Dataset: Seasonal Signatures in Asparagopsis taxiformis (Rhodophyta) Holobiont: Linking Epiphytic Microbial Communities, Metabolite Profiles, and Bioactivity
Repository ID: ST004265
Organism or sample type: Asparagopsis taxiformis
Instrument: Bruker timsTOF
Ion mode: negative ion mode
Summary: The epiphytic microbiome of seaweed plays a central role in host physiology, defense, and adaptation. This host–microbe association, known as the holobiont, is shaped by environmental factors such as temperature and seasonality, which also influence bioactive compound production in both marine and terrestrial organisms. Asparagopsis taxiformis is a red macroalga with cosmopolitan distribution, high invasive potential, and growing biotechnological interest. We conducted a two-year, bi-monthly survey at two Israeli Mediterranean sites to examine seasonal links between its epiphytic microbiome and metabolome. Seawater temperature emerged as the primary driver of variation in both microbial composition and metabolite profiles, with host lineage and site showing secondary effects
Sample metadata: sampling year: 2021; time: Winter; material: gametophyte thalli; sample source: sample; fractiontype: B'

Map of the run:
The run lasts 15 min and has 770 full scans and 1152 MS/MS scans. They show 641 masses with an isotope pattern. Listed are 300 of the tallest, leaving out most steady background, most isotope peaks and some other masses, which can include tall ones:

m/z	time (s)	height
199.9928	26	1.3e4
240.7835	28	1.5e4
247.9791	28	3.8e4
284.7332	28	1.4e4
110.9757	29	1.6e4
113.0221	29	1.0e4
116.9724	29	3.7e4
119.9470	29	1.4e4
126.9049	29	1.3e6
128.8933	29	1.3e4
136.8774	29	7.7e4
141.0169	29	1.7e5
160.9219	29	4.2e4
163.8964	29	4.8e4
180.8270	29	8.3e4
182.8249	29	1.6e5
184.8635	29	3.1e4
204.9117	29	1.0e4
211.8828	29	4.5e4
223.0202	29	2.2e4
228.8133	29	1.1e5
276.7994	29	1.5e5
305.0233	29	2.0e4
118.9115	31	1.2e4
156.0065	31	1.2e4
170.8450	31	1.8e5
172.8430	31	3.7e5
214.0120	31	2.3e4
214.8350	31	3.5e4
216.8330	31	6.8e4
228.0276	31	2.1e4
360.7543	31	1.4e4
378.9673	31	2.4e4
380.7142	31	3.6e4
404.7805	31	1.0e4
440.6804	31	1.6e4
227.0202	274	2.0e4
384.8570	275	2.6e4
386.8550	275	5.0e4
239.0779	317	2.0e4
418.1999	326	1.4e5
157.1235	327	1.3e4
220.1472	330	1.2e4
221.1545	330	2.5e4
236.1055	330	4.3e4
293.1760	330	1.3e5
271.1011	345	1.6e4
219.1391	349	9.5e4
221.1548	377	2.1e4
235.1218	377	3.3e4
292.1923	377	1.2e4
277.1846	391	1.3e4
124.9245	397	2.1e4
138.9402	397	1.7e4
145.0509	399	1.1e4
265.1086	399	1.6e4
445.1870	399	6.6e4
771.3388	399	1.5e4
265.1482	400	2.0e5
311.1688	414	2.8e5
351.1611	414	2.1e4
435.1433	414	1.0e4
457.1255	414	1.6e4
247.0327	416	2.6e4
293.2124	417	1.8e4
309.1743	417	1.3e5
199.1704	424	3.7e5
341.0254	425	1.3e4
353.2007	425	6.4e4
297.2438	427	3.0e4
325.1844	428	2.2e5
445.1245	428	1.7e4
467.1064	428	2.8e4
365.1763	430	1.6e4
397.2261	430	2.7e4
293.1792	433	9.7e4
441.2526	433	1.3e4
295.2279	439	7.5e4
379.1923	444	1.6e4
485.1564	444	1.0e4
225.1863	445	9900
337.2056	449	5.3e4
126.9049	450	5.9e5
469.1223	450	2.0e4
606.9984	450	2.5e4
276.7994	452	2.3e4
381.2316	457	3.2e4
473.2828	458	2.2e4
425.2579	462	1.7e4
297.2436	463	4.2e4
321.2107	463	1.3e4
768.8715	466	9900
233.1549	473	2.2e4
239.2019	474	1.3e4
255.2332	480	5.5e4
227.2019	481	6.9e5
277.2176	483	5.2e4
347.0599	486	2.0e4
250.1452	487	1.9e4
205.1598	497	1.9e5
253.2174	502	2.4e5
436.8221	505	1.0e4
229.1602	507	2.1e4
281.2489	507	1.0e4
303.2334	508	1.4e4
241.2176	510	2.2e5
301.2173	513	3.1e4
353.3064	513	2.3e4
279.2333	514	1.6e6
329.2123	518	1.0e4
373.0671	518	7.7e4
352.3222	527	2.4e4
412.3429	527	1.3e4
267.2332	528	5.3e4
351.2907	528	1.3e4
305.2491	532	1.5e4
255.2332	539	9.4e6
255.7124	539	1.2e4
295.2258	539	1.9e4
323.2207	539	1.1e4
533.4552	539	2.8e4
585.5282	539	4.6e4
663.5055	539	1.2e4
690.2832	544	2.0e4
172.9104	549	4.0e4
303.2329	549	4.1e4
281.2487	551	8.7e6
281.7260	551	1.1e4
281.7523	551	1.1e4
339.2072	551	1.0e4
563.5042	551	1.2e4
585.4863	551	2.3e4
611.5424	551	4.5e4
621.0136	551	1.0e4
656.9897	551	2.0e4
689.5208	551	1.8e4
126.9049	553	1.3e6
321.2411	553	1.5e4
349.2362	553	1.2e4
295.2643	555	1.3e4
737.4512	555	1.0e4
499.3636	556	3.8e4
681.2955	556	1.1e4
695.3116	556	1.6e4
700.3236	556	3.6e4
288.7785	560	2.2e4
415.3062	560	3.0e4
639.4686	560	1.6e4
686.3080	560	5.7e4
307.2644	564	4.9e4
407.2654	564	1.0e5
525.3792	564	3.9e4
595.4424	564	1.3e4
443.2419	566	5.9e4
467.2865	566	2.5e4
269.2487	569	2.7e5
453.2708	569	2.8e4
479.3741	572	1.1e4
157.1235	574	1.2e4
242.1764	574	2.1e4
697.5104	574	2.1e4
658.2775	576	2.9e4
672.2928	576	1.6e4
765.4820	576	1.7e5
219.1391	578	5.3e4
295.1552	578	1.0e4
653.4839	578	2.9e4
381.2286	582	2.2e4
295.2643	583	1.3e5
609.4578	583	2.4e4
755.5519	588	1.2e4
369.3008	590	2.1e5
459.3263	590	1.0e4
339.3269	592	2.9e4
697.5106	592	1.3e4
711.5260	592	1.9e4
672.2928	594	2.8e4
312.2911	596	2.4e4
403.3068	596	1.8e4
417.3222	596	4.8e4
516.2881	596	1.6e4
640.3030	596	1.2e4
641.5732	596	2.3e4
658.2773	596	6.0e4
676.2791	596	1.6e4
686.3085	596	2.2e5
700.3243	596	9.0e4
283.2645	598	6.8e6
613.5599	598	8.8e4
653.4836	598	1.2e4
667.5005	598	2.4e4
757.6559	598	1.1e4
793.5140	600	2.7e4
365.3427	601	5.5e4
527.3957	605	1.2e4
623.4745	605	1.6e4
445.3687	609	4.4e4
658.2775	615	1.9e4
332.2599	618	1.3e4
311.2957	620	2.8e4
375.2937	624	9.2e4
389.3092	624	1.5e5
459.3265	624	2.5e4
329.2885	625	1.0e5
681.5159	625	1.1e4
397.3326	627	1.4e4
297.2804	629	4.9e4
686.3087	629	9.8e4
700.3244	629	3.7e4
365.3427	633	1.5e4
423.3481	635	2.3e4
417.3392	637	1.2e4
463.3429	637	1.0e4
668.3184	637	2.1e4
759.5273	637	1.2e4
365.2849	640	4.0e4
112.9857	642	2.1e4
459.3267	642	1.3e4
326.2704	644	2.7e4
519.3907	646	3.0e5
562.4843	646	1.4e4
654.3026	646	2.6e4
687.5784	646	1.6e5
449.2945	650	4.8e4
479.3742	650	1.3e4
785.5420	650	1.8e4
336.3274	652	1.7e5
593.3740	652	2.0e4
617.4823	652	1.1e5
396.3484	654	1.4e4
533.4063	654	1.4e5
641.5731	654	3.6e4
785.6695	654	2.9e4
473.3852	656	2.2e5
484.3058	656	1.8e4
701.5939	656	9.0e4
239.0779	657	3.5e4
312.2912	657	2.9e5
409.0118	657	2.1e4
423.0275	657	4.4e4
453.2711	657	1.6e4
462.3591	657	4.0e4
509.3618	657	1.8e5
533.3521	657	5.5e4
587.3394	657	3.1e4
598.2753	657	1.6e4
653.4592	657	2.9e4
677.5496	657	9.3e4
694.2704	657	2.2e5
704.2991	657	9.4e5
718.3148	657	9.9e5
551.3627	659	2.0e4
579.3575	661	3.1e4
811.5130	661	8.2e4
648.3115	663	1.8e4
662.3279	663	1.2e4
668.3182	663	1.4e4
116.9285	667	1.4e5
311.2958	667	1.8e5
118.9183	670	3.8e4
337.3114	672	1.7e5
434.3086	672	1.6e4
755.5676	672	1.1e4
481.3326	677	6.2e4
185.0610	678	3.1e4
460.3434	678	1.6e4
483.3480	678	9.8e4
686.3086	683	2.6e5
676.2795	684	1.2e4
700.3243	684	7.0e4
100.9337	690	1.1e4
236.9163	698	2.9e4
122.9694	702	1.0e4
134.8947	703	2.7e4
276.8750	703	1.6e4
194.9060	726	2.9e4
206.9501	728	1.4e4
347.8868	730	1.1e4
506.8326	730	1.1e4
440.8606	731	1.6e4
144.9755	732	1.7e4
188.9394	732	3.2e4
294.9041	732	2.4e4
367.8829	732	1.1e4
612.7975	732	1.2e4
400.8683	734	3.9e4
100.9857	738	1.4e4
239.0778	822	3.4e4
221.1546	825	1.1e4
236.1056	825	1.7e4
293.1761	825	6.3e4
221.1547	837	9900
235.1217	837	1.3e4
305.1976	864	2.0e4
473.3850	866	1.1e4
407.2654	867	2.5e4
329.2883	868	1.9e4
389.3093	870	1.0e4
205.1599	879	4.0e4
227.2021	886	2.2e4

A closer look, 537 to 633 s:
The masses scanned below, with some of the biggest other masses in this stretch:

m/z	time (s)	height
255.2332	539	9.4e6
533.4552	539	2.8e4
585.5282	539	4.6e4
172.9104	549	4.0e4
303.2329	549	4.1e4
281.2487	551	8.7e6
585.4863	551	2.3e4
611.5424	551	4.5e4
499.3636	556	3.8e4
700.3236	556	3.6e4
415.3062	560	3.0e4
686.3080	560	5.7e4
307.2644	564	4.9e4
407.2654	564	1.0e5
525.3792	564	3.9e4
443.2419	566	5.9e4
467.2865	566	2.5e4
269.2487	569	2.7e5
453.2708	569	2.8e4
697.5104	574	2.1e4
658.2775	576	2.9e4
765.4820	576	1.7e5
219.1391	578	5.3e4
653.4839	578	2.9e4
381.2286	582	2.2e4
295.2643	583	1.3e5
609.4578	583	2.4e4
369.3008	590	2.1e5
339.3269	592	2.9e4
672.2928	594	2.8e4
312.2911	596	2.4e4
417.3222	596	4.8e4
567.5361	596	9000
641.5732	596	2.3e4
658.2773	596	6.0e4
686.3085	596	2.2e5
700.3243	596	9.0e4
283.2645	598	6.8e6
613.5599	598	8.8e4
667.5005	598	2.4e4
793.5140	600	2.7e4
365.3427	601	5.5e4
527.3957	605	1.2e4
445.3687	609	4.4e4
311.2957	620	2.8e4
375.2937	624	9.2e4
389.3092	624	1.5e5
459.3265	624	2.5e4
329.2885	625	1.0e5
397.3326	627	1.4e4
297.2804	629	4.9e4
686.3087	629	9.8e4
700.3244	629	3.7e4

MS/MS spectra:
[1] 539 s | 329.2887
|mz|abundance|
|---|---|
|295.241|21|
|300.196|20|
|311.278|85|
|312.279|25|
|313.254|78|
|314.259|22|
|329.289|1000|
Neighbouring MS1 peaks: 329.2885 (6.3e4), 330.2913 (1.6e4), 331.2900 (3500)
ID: Tentative composition C20H41OS-. This scan alone may not settle the call.

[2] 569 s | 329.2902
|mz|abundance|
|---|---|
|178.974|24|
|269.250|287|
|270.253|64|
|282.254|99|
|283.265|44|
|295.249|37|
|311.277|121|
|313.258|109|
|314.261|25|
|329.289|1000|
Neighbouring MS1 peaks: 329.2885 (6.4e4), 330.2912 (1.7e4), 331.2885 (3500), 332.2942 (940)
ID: Tentative composition C19H38NO3-. The selected precursor is its M+1 isotope peak.

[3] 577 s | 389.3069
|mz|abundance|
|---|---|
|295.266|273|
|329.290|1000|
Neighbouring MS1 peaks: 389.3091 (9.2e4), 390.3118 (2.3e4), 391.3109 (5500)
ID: The ion is C25H41O3-. This scan alone may not settle the call. Much of the strong signal is not assigned to this ion.

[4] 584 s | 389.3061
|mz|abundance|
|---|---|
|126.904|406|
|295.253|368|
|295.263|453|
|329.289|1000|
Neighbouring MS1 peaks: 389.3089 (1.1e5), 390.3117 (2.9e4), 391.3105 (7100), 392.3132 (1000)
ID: Tentative composition C25H41O3-. This scan alone may not settle the call. Much of the strong signal is not assigned to this ion.

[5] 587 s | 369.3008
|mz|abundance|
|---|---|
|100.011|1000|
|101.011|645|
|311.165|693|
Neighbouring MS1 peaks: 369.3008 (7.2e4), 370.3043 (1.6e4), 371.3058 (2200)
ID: The ion is C22H41O4-. Much of the strong signal is not assigned to this ion.

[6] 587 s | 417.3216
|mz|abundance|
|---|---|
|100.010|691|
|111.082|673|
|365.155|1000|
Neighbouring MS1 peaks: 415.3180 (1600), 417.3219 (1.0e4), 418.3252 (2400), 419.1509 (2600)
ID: Tentative composition C23H45O6-. Much of the strong signal is not assigned to this ion.

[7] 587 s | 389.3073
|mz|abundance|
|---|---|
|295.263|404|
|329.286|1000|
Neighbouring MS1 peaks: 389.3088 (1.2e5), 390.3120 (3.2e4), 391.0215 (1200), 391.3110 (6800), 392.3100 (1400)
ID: The ion is C25H41O3-. This scan alone may not settle the call.
Peak assignments:
- 329.286 = C23H37O- (loss of C2H4O2)

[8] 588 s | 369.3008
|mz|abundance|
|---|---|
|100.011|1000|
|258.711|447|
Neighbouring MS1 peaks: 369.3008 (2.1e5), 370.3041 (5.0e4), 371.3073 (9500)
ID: The ion is C22H41O4-. This scan alone may not settle the call. Much of the strong signal is not assigned to this ion.

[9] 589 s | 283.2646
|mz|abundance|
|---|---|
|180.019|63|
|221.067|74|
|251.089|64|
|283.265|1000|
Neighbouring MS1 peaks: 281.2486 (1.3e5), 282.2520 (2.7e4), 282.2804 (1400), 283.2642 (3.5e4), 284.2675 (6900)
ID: The ion is C18H35O2-.

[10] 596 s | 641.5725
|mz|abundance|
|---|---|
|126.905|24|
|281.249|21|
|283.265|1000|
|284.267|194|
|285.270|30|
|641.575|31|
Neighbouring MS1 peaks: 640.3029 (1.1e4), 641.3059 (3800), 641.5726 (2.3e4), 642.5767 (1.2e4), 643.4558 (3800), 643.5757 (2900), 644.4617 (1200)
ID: Tentative composition C39H77O6-. Another ion of the same compound would help confirm this.
Peak assignments:
- 283.265 = C18H35O2-
- 641.575 = precursor

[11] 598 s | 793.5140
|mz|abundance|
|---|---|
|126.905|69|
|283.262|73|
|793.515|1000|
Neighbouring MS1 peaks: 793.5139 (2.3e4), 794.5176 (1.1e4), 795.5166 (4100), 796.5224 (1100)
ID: Tentative composition C41H77O12S-. This scan alone may not settle the call.

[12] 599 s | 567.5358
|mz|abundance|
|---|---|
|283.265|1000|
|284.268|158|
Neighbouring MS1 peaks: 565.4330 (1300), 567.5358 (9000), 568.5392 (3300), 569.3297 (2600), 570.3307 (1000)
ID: The ion is C36H71O4-.
Peak assignments:
- 283.265 = C18H35O2-

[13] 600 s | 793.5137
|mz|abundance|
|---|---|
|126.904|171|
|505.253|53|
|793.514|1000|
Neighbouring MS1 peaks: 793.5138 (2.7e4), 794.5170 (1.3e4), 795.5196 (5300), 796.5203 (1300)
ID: Tentative composition C41H77O12S-. This scan alone may not settle the call.

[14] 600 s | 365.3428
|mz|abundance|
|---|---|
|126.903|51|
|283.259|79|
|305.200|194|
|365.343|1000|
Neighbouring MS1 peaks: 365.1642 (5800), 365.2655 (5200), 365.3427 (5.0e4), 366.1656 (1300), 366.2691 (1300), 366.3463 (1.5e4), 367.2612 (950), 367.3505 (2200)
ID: The ion is C24H45O2-. This scan alone may not settle the call.

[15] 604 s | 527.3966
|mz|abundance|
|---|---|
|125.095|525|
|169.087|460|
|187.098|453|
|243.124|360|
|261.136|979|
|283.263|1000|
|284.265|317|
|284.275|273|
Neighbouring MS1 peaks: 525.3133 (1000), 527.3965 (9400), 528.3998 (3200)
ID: Tentative composition C30H55O7-.
Peak assignments:
- 169.087 = C9H13O3-
- 187.098 = C9H15O4-
- 243.124 = C12H19O5-
- 261.136 = C12H21O6-
- 283.263 = C18H35O2-

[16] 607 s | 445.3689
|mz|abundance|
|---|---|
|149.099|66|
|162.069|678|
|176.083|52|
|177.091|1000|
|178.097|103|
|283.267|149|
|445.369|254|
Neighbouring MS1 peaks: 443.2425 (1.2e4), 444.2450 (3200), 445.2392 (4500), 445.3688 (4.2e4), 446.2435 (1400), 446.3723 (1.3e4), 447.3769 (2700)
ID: [M-H]- of C29H50O3; probably Tocopherylquinone, CC1=C(C)C(=O)C(CCC(C)(O)CCCC(C)CCCC(C)CCCC(C)C)=C(C)C1=O or a near isomer. Class: Prenol lipids.
Peak assignments:
- 162.069 = C10H10O2-•
- 177.091 = C11H13O2-
- 445.369 = precursor

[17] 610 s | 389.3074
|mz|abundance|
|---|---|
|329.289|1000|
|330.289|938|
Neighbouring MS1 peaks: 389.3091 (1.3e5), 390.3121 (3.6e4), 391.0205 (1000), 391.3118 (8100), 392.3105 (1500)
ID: The ion is C25H41O3-. This scan alone may not settle the call. Much of the strong signal is not assigned to this ion.

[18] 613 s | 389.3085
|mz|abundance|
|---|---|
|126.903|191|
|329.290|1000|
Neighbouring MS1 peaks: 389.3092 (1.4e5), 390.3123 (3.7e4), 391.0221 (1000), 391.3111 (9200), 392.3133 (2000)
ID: The ion is C25H41O3-. This scan alone may not settle the call. Much of the strong signal is not assigned to this ion.

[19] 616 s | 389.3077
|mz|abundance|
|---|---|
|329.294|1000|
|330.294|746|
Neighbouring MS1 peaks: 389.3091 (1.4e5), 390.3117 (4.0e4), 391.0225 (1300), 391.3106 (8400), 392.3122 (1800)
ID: The ion is C25H41O3-. This scan alone may not settle the call. Much of the strong signal is not assigned to this ion.

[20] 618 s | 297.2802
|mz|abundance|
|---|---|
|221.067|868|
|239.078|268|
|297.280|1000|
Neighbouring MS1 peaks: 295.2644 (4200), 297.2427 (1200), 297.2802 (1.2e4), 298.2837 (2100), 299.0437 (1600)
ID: Ion C19H37O2-, likely [M-H]- of C19H38O2; structure open. Much of the strong signal is not assigned to this ion.

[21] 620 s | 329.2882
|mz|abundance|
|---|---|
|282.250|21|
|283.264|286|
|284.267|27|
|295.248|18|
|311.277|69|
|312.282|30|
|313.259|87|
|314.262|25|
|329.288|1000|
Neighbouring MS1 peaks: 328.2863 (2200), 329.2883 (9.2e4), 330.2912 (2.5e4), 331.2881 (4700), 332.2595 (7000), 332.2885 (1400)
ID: Tentative composition C20H41OS-. This scan alone may not settle the call.

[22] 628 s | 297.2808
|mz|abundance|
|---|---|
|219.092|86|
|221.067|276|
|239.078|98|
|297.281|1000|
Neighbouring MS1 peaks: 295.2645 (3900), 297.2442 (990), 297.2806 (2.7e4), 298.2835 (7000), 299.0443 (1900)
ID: Tentative composition C19H37O2-.

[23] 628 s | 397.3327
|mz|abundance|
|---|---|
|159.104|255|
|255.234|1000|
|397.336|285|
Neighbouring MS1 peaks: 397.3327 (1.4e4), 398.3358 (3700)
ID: Ion C24H45O4-, likely [M-H]- of C24H46O4; structure open. Class: Fatty Acyls. This scan alone may not settle the call.
Peak assignments:
- 255.234 = C16H31O2- (loss of C8H14O2)
- 397.336 = precursor
Structure candidates for C24H46O4 [M-H]-, most likely first:
- 6-(2-methylheptadecan-9-yloxy)-6-oxohexanoic acid, CCCCCCCCC(CCCCCCC(C)C)OC(=O)CCCCC(=O)O 0.10
- 6-(2,15-dimethylhexadecan-8-yloxy)-6-oxohexanoic acid, CC(C)CCCCCCC(CCCCCC(C)C)OC(=O)CCCCC(=O)O 0.08
- 6-octadecan-9-yloxy-6-oxohexanoic acid, CCCCCCCCCC(CCCCCCCC)OC(=O)CCCCC(=O)O 0.07
- 6-(2-methylheptadecan-7-yloxy)-6-oxohexanoic acid, CCCCCCCCCCC(CCCCC(C)C)OC(=O)CCCCC(=O)O 0.06
- 6-octadecan-5-yloxy-6-oxohexanoic acid, CCCCCCCCCCCCCC(CCCC)OC(=O)CCCCC(=O)O 0.06
- something else 0.63

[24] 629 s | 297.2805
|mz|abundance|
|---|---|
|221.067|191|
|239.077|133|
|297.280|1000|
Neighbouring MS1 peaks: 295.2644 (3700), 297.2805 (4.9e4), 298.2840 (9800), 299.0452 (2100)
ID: Ion C19H37O2-, likely [M-H]- of C19H38O2; structure open.

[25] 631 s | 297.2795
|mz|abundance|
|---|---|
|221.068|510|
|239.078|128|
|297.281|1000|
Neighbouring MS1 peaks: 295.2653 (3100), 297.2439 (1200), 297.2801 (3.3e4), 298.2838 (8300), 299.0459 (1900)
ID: Ion C19H37O2-, likely [M-H]- of C19H38O2; structure open.

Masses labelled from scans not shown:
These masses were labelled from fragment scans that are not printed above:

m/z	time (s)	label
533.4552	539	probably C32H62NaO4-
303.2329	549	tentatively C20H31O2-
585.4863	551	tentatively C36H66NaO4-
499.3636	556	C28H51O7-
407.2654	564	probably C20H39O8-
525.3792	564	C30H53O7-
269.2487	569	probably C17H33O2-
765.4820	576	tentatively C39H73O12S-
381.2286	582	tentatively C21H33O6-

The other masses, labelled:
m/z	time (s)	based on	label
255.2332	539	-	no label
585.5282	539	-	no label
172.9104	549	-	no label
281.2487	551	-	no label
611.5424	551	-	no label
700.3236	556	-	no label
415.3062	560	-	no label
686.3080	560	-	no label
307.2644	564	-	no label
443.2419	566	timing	probably [M+Cl]- of the molecule that gives 407.2654 (C20H40O8)
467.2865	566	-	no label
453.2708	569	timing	probably [M+HCOO]- of the molecule that gives 407.2654 (C20H40O8)
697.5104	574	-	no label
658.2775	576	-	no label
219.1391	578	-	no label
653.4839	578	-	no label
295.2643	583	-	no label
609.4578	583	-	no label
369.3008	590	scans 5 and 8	probably C22H41O4- (the spectrum may be mixed)
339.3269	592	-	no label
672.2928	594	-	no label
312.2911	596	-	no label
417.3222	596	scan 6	tentatively C23H45O6- (the spectrum may be mixed)
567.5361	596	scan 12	C36H71O4-
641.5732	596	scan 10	tentatively C39H77O6-
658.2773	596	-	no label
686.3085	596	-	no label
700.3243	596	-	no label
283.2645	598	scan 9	probably C18H35O2-
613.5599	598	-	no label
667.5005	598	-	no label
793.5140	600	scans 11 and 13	tentatively C41H77O12S-
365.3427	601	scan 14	probably C24H45O2-
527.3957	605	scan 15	tentatively C30H55O7-
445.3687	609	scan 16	likely Tocopherylquinone or an isomer, C29H50O3 [M-H]-
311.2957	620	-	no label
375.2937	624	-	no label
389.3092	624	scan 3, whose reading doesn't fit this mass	no label
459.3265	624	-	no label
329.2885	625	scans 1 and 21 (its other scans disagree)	tentatively C20H41OS-
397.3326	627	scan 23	probably C24H46O4 [M-H]-
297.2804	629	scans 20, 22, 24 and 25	probably C19H38O2 [M-H]- (the spectrum may be mixed)
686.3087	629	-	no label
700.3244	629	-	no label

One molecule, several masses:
- At 564 s, 3 masses probably come from one molecule, C20H40O8: 407.2654 [M-H]-, 453.2708 [M+HCOO]- and 443.2419 [M+Cl]-.